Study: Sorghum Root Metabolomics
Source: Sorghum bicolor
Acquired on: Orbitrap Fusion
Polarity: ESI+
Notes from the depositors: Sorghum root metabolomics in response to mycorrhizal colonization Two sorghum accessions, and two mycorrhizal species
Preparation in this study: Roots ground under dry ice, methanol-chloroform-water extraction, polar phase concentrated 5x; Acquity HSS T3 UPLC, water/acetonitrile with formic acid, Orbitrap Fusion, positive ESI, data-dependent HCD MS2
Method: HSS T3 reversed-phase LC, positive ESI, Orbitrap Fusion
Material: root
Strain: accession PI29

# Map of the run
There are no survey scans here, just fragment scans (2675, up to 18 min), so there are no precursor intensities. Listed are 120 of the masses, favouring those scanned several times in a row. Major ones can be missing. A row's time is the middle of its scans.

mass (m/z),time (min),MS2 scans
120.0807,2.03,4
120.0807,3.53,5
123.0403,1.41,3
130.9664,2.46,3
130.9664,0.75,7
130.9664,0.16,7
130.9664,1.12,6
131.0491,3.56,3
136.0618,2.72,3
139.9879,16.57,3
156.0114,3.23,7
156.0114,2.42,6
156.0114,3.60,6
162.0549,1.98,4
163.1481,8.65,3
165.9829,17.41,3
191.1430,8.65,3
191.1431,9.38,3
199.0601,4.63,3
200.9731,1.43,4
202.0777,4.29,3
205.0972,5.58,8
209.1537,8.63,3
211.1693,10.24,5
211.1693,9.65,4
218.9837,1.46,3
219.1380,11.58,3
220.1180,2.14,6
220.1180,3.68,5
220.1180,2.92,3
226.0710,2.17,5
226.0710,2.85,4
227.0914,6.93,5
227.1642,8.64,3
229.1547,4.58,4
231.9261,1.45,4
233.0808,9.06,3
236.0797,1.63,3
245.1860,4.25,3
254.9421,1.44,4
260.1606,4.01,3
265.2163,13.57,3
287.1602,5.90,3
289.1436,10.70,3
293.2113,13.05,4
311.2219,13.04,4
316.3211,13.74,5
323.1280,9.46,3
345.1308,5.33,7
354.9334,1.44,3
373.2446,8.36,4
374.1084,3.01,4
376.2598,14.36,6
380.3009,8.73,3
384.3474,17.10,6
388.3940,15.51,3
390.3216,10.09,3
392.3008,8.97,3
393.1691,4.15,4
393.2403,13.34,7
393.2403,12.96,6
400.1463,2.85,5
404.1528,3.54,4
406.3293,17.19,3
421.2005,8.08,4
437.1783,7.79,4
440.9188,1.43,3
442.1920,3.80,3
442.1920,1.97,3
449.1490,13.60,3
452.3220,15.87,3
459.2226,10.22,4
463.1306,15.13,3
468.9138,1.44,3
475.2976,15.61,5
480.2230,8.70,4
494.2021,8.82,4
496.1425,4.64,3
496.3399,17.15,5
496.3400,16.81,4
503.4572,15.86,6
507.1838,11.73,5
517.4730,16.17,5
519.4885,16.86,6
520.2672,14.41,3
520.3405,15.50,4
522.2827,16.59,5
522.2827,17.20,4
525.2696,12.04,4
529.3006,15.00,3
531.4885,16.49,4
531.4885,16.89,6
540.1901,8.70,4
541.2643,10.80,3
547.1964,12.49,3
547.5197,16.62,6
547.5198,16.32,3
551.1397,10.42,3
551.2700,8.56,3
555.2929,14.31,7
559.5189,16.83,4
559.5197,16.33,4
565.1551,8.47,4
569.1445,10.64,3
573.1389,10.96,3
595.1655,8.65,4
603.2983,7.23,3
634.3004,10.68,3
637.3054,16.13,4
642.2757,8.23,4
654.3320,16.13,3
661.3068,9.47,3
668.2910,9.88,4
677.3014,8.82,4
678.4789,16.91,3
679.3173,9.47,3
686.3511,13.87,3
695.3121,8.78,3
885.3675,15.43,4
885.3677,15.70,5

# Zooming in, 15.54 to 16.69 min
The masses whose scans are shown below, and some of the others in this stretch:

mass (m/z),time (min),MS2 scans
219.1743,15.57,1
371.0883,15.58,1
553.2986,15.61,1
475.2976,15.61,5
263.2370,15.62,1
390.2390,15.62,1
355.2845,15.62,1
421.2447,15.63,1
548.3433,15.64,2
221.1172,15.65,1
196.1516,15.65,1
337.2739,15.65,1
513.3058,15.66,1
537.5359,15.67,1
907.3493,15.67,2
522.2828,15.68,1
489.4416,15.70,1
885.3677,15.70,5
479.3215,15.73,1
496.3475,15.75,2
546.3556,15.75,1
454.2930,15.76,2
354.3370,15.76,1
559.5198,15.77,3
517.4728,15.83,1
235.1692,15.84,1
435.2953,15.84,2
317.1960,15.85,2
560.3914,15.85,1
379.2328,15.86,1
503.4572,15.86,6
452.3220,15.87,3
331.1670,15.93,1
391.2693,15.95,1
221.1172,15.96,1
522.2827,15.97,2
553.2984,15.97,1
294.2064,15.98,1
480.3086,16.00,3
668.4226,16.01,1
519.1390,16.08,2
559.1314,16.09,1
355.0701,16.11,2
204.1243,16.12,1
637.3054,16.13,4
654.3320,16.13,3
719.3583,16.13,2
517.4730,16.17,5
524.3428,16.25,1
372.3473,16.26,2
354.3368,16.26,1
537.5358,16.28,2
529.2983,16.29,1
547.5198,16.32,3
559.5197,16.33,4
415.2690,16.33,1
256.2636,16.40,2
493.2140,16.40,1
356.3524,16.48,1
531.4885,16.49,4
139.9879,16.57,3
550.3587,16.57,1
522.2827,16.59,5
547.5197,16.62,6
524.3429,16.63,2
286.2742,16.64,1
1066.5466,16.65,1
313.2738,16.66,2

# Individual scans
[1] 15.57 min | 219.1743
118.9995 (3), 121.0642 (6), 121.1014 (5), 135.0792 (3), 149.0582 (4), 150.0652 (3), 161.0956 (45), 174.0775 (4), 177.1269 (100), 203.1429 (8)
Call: C15H23O+; most likely C15H22O as [M+H]+. No structure assigned.

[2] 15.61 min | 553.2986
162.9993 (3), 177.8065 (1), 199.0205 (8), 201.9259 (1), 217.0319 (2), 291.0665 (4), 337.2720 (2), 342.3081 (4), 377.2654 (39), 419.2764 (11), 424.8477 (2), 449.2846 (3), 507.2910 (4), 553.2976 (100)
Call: Fragments: 419.2764 C23H40NaO5+, 377.2654 C21H38NaO4+, 199.0205 C6H8NaO6+. C27H46NaO10+; most likely C27H46O10 as [M+Na]+. No structure assigned.
Candidates for C27H46O10 [M+Na]+, with the chance of each: CCCCCC=CCC=CCCCCCCCC(=O)OCC(O)COC1OC(C(=O)O)C(O)C(O)C1O (20%); none of these (80%)

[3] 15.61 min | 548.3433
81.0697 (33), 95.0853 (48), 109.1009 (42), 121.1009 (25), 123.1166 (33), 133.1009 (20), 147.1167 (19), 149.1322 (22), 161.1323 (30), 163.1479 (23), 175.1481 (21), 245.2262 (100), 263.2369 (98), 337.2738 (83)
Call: Comes out with scan 2, and together they fit one molecule, C27H46O10, as [M+Na]+ there and [M+NH4]+ here. So this ion is probably C27H50NO10+.

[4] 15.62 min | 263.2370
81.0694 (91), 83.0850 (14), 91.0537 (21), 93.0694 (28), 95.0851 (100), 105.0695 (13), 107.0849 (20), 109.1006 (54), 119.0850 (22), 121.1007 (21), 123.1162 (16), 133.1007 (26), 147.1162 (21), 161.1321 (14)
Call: Ion formula C18H31O+; adduct and structure open. Class: Fatty Acyls.

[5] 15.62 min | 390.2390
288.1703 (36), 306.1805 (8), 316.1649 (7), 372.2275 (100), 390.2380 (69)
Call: C21H32N3O4+; most likely C21H31N3O4 as [M+H]+. No structure assigned.
Candidates for C21H31N3O4 [M+H]+, with the chance of each: CC(C)(C)C(=O)Nc1cc(NC(=O)C(C)(C)C)c2c(c1O)C(C)(C)CC(=O)N2 (in silico) (10%); none of these (90%)

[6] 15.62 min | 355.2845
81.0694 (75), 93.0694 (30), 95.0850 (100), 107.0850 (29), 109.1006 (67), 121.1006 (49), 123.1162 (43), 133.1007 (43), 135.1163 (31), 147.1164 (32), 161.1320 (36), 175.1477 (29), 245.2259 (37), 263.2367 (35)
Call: Ion formula C21H39O4+; adduct and structure open.

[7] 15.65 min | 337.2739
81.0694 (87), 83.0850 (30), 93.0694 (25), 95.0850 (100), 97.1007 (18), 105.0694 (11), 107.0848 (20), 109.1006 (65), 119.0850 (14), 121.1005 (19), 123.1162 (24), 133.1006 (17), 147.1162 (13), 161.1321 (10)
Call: Fragment formulas: 123.1162 C9H15+, 109.1006 C8H13+, 95.0850 C7H11+, 93.0694 C7H9+, 83.0850 C6H11+, 81.0694 C6H9+. Ion formula C21H37O3+; adduct and structure open.

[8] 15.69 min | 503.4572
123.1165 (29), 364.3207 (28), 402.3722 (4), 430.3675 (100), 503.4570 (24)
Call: Peaks explained: 430.3675 C28H48NO2+, 364.3207 C23H42NO2+, 123.1165 C9H15+. C32H59N2O2+ fits the precursor's mass; [M+H]+ of C32H58N2O2. Structure not assigned.

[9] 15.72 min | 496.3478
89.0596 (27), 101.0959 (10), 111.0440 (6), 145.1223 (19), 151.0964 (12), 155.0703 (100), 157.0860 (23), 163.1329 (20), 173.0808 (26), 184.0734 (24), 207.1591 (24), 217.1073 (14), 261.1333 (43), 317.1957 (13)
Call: Peaks explained: 261.1333 C12H21O6+, 207.1591 C10H23O4+, 173.0808 C8H13O4+, 157.0860 C8H13O3+, 155.0703 C8H11O3+, 89.0596 C4H9O2+. C24H50NO9+; most likely C24H46O9 as [M+NH4]+. No structure assigned.
Candidates for C24H46O9 [M+NH4]+, with the chance of each: CCCCOCCOCCOCCOC(=O)CCCCC(=O)OCCOCCOCCCC (in silico) (22%); none of these (78%)

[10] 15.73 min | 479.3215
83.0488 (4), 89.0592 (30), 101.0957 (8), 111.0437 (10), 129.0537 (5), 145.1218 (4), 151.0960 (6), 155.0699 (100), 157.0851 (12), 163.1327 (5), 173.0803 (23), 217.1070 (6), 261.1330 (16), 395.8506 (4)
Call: Comes out with scan 9, and the two masses fit one molecule, C24H46O9, as [M+NH4]+ there and [M+H]+ here. So this ion is probably C24H47O9+.
Candidates for C24H46O9 [M+H]+, with the chance of each: CCCCOCCOCCOC(=O)CCCOCCCC(=O)OCCOCCOCCCC (29%); CCCCCCCCOCCOCCOCCOCCOCCOC(=O)CCCCC(=O)O (11%); none of these (60%)

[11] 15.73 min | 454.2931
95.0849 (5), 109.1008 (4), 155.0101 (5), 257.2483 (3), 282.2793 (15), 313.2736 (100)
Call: Level 3: LPE 16:0 | C21H44NO7P | [M+H]+.

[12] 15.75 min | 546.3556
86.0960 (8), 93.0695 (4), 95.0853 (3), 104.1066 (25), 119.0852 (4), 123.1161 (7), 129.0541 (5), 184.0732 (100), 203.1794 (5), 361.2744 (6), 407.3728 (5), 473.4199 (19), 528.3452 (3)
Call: [M+H]+ of LPC 20:3, C28H52NO7P (rule-based lipid annotation).

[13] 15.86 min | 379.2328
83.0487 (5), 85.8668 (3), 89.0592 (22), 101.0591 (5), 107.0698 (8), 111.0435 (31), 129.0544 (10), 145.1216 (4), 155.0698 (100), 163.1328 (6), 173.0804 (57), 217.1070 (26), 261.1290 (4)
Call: C18H35O8+; most likely C18H34O8 as [M+H]+. No structure assigned.
Candidates for C18H34O8 [M+H]+, with the chance of each: CCCCOCCOCCOC(=O)CCCCC(=O)OCCOCCO (in silico) (17%); CCCCOCCOCCOCCOCCOC(=O)CCCCC(=O)O (4%); none of these (79%)

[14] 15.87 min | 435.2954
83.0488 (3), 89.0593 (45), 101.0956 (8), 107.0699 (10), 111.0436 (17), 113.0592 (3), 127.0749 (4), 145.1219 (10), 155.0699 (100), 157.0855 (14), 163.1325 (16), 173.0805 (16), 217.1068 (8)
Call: Fragments: 163.1325 C8H19O3+, 155.0699 C8H11O3+, 111.0436 C6H7O2+, 89.0593 C4H9O2+. [M+H]+ of Bis[2-(2-butoxyethoxy)ethyl] hexandioate (C22H42O8); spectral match. CCCCOCCOCCOC(=O)CCCCC(=O)OCCOCCOCCCC

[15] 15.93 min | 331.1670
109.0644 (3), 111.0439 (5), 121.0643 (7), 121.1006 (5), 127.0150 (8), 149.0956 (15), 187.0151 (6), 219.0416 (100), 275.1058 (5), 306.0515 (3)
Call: C16H28O5P+; most likely C16H27O5P as [M+H]+. No structure assigned. Class: Organic phosphoric acids and derivatives.
Candidates for C16H27O5P [M+H]+, with the chance of each: (3,5-ditert-butyl-4-hydroxyphenyl) dimethyl phosphate, COP(=O)(OC)Oc1cc(C(C)(C)C)c(O)c(C(C)(C)C)c1 (50%); none of these (50%)

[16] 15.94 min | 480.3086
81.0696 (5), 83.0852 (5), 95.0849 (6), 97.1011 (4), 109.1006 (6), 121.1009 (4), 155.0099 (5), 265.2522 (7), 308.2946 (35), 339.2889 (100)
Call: lysophosphatidylethanolamine; LPE 18:1; C23H46NO7P; [M+H]+.

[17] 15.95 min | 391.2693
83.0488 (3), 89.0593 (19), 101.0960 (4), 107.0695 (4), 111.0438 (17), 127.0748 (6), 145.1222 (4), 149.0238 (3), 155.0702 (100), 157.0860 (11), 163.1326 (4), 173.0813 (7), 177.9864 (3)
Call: C20H39O7+; most likely C20H38O7 as [M+H]+. No structure assigned.
Candidates for C20H38O7 [M+H]+, with the chance of each: CCCCOCCOCCOC(=O)CCCCC(=O)OCCOCCCC (in silico) (18%); none of these (82%)

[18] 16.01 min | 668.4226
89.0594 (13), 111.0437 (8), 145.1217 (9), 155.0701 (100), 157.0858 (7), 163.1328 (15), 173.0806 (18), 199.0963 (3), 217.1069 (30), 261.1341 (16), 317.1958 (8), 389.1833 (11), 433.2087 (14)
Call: Peaks explained: 217.1069 C10H17O5+, 173.0806 C8H13O4+, 163.1328 C8H19O3+, 155.0701 C8H11O3+. C32H62NO13+; most likely C32H58O13 as [M+NH4]+. No structure assigned.
Candidates for C32H58O13 [M+NH4]+, with the chance of each: CCCCOCCOCCOC(=O)CCCCC(=O)OCCOCCOC(=O)CCCCC(=O)OCCOCCOCCCC (in silico) (20%); none of these (80%)

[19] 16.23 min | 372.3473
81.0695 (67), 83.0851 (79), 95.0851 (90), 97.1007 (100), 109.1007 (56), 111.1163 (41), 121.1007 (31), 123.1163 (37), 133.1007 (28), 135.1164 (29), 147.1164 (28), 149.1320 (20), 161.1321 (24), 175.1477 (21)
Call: Assigned product ions: 97.1007 C7H13+, 95.0851 C7H11+, 83.0851 C6H11+, 81.0695 C6H9+. Ion formula C22H46NO3+; adduct and structure open.

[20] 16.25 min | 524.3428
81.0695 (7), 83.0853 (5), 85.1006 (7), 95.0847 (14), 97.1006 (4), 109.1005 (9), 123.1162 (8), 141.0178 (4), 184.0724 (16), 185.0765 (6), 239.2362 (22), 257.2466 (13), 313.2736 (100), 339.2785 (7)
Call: Fragments: 313.2736 C19H37O3+, 239.2362 C16H31O+. C25H50NO10+; most likely C25H46O10 as [M+NH4]+. No structure assigned. Class: Fatty Acyls.
Candidates for C25H46O10 [M+NH4]+, with the chance of each: CCCCCCCCCCCCCCCC(=O)OCC(O)COC1OC(C(=O)O)C(O)C(O)C1O (in silico) (15%); CCCCCCCCCCCCCCCC(=O)OCC(CO)OC1OC(C(=O)O)C(O)C(O)C1O (in silico) (5%); none of these (80%)

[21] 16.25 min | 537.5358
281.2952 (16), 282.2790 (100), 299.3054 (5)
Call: Fragment formulas: 299.3054 C18H39N2O+, 282.2790 C18H36NO+. [M+H]+ of C34H68N2O2; a weak lead is N-[2-(hexadecanoylamino)ethyl]hexadecanamide, CCCCCCCCCCCCCCCC(=O)NCCNC(=O)CCCCCCCCCCCCCCC or something close to it.

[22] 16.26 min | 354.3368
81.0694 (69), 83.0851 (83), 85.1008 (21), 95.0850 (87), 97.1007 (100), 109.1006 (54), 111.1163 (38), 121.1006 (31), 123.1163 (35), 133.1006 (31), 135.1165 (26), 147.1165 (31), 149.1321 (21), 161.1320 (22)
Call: Ion formula C22H44NO2+; adduct and structure open.

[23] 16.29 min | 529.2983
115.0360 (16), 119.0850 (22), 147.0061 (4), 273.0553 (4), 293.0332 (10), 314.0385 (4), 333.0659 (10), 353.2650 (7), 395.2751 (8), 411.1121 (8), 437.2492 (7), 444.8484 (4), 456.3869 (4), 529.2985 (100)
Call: Comes out with scan 20, and together they fit one molecule, C25H46O10, as [M+NH4]+ there and [M+Na]+ here. That would make the ion C25H46NaO10+.

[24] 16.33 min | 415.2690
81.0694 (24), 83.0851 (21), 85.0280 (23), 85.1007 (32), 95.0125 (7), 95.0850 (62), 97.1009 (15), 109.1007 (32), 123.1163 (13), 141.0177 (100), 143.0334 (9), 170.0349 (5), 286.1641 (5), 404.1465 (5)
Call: [M+H]+ of C22H38O7; probably Ascorbyl palmitate, CCCCCCCCCCCCCCCC(=O)OCC(O)C1OC(=O)C(O)=C1O or a near isomer.

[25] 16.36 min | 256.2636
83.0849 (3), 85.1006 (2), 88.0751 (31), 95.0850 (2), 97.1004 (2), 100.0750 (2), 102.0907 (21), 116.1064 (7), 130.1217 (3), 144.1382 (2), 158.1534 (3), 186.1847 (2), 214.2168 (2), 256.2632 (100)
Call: Formula C16H33NO, ion [M+H]+. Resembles Palmitamide (CCCCCCCCCCCCCCCC(N)=O) but not peak for peak; possibly an isomer. Lipid shorthand: FA 16:0 amide. Branching and double-bond position are not determined by this spectrum.

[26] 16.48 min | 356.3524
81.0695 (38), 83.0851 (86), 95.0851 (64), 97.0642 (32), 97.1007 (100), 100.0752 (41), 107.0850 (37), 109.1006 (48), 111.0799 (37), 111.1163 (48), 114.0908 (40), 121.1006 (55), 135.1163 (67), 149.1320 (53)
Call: Peaks explained: 135.1163 C10H15+, 97.1007 C7H13+, 95.0851 C7H11+, 83.0851 C6H11+. C22H46NO2+; most likely C22H45NO2 as [M+H]+. No structure assigned. Class: Fatty Acyls.

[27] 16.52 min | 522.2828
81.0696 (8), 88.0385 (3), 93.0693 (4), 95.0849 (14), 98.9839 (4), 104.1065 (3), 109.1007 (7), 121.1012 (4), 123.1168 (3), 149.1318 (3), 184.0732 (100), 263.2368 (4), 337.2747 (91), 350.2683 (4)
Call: C24H45NO9P+; most likely C24H44NO9P as [M+H]+. No structure assigned. Class: Glycerophospholipids.

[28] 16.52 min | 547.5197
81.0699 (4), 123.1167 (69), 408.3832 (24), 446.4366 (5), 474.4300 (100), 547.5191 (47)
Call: Peaks explained: 474.4300 C31H56NO2+, 123.1167 C9H15+. Ion formula C35H67N2O2+; adduct and structure open.

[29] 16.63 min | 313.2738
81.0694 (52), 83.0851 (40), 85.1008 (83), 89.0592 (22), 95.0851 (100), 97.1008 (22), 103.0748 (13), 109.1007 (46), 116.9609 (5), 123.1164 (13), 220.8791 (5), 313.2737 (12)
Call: Ion formula C19H37O3+; adduct and structure open. Class: Glycerolipids.

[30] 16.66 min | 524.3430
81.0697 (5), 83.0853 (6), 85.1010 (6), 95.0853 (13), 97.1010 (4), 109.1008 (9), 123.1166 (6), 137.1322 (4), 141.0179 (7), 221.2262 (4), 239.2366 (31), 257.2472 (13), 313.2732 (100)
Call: Peaks explained: 313.2732 C19H37O3+, 239.2366 C16H31O+. C25H50NO10+; most likely C25H46O10 as [M+NH4]+. No structure assigned. Class: Fatty Acyls.
Candidates for C25H46O10 [M+NH4]+, with the chance of each: CCCCCCCCCCCCCCCC(=O)OCC(O)COC1OC(C(=O)O)C(O)C(O)C1O (in silico) (15%); CCCCCCCCCCCCCCCC(=O)OCC(CO)OC1OC(C(=O)O)C(O)C(O)C1O (in silico) (5%); none of these (80%)

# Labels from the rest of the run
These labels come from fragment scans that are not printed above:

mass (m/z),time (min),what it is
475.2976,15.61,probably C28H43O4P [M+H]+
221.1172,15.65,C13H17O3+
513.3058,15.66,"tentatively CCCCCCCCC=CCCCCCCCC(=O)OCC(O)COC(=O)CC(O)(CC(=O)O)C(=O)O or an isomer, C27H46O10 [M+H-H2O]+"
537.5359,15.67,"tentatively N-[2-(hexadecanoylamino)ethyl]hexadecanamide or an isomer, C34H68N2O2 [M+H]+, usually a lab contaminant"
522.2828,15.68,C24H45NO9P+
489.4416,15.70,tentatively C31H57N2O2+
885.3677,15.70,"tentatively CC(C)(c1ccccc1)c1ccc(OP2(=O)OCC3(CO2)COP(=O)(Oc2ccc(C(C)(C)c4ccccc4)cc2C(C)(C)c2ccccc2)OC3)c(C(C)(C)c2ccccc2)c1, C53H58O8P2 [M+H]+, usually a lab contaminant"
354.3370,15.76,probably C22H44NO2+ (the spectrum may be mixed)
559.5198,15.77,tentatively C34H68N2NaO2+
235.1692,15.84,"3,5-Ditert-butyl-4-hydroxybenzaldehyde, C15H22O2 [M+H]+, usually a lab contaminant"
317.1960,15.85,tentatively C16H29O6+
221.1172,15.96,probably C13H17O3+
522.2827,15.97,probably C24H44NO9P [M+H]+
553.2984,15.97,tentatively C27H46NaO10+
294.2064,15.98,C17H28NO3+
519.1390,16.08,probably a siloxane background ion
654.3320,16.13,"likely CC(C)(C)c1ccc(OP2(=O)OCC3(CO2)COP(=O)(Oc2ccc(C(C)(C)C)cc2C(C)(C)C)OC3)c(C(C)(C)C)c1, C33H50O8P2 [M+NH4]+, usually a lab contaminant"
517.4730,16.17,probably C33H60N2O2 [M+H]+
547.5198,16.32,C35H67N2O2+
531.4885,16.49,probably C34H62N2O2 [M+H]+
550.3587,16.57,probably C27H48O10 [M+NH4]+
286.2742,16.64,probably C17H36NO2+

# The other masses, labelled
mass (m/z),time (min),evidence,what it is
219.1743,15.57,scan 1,probably C15H22O [M+H]+
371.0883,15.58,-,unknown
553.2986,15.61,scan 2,probably C27H46O10 [M+Na]+
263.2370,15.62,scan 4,C18H31O+
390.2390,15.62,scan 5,probably C21H31N3O4 [M+H]+
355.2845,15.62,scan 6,C21H39O4+
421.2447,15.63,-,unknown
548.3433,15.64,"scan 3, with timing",probably [M+NH4]+ of the molecule that gives 513.3058 (C27H46O10)
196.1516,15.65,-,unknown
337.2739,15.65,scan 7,C21H37O3+
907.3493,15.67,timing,"probably [M+Na]+ of the molecule that gives 885.3677 (C53H58O8P2), usually a lab contaminant"
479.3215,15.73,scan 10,probably C24H46O9 [M+H]+
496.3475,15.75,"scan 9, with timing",probably [M+NH4]+ of the molecule that gives 479.3215 (C24H46O9)
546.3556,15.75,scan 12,"LPC 20:3, C28H52NO7P [M+H]+"
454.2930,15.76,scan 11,"LPE 16:0, C21H44NO7P [M+H]+"
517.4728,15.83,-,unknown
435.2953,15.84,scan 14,"putatively Bis[2-(2-butoxyethoxy)ethyl] hexandioate, C22H42O8 [M+H]+, usually a lab contaminant"
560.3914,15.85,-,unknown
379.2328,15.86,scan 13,probably C18H34O8 [M+H]+
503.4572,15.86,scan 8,probably C32H58N2O2 [M+H]+
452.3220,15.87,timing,"probably [M+NH4]+ of the molecule that gives 435.2953 (putatively Bis[2-(2-butoxyethoxy)ethyl] hexandioate), usually a lab contaminant"
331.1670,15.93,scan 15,probably C16H27O5P [M+H]+
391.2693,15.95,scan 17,probably C20H38O7 [M+H]+
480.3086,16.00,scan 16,"LPE 18:1, C23H46NO7P [M+H]+"
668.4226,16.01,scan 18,probably C32H58O13 [M+NH4]+
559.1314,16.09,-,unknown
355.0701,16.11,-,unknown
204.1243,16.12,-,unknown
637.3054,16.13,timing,"probably [M+H]+ of the molecule that gives 654.3320 (C33H50O8P2), usually a lab contaminant"
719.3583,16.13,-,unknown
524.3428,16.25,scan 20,probably C25H46O10 [M+NH4]+
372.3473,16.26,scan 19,C22H46NO3+
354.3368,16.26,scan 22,C22H44NO2+
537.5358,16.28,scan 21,"tentatively N-[2-(hexadecanoylamino)ethyl]hexadecanamide or an isomer, C34H68N2O2 [M+H]+, usually a lab contaminant"
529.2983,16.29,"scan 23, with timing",probably [M+Na]+ of the molecule that gives 524.3428 (C25H46O10)
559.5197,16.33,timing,"probably [M+Na]+ of the molecule that gives 537.5358 (tentatively N-[2-(hexadecanoylamino)ethyl]hexadecanamide or an isomer), usually a lab contaminant"
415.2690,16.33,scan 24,"likely Ascorbyl palmitate or an isomer, C22H38O7 [M+H]+"
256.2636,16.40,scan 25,"tentatively Palmitamide or an isomer, C16H33NO [M+H]+, usually a lab contaminant"
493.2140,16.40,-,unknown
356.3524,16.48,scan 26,probably C22H45NO2 [M+H]+
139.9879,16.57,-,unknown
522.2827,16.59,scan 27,probably C24H44NO9P [M+H]+
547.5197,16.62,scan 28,C35H67N2O2+
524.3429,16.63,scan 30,probably C25H46O10 [M+NH4]+
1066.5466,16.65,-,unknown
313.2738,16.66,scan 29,C19H37O3+

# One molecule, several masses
- At 15.66 min, 2 masses probably come from one molecule, tentatively CCCCCCCCC=CCCCCCCCC(=O)OCC(O)COC(=O)CC(O)(CC(=O)O)C(=O)O or an isomer (C27H46O10): 513.3058 [M+H-H2O]+ and 548.3433 [M+NH4]+.
- At 15.70 min, 2 masses probably come from one molecule, tentatively CC(C)(c1ccccc1)c1ccc(OP2(=O)OCC3(CO2)COP(=O)(Oc2ccc(C(C)(C)c4ccccc4)cc2C(C)(C)c2ccccc2)OC3)c(C(C)(C)c2ccccc2)c1 (C53H58O8P2), usually a lab contaminant: 885.3677 [M+H]+ and 907.3493 [M+Na]+.
- At 15.73 min, 2 masses probably come from one molecule, C24H46O9: 479.3215 [M+H]+ and 496.3475 [M+NH4]+.
- At 15.84 min, 2 masses probably come from one molecule, putatively Bis[2-(2-butoxyethoxy)ethyl] hexandioate (C22H42O8), usually a lab contaminant: 435.2953 [M+H]+ and 452.3220 [M+NH4]+.
- At 16.13 min, 2 masses probably come from one molecule, likely CC(C)(C)c1ccc(OP2(=O)OCC3(CO2)COP(=O)(Oc2ccc(C(C)(C)C)cc2C(C)(C)C)OC3)c(C(C)(C)C)c1 (C33H50O8P2), usually a lab contaminant: 654.3320 [M+NH4]+ and 637.3054 [M+H]+.
- At 16.25 min, 2 masses probably come from one molecule, C25H46O10: 524.3428 [M+NH4]+ and 529.2983 [M+Na]+.
- At 16.28 min, 2 masses probably come from one molecule, tentatively N-[2-(hexadecanoylamino)ethyl]hexadecanamide or an isomer (C34H68N2O2), usually a lab contaminant: 537.5358 [M+H]+ and 559.5197 [M+Na]+.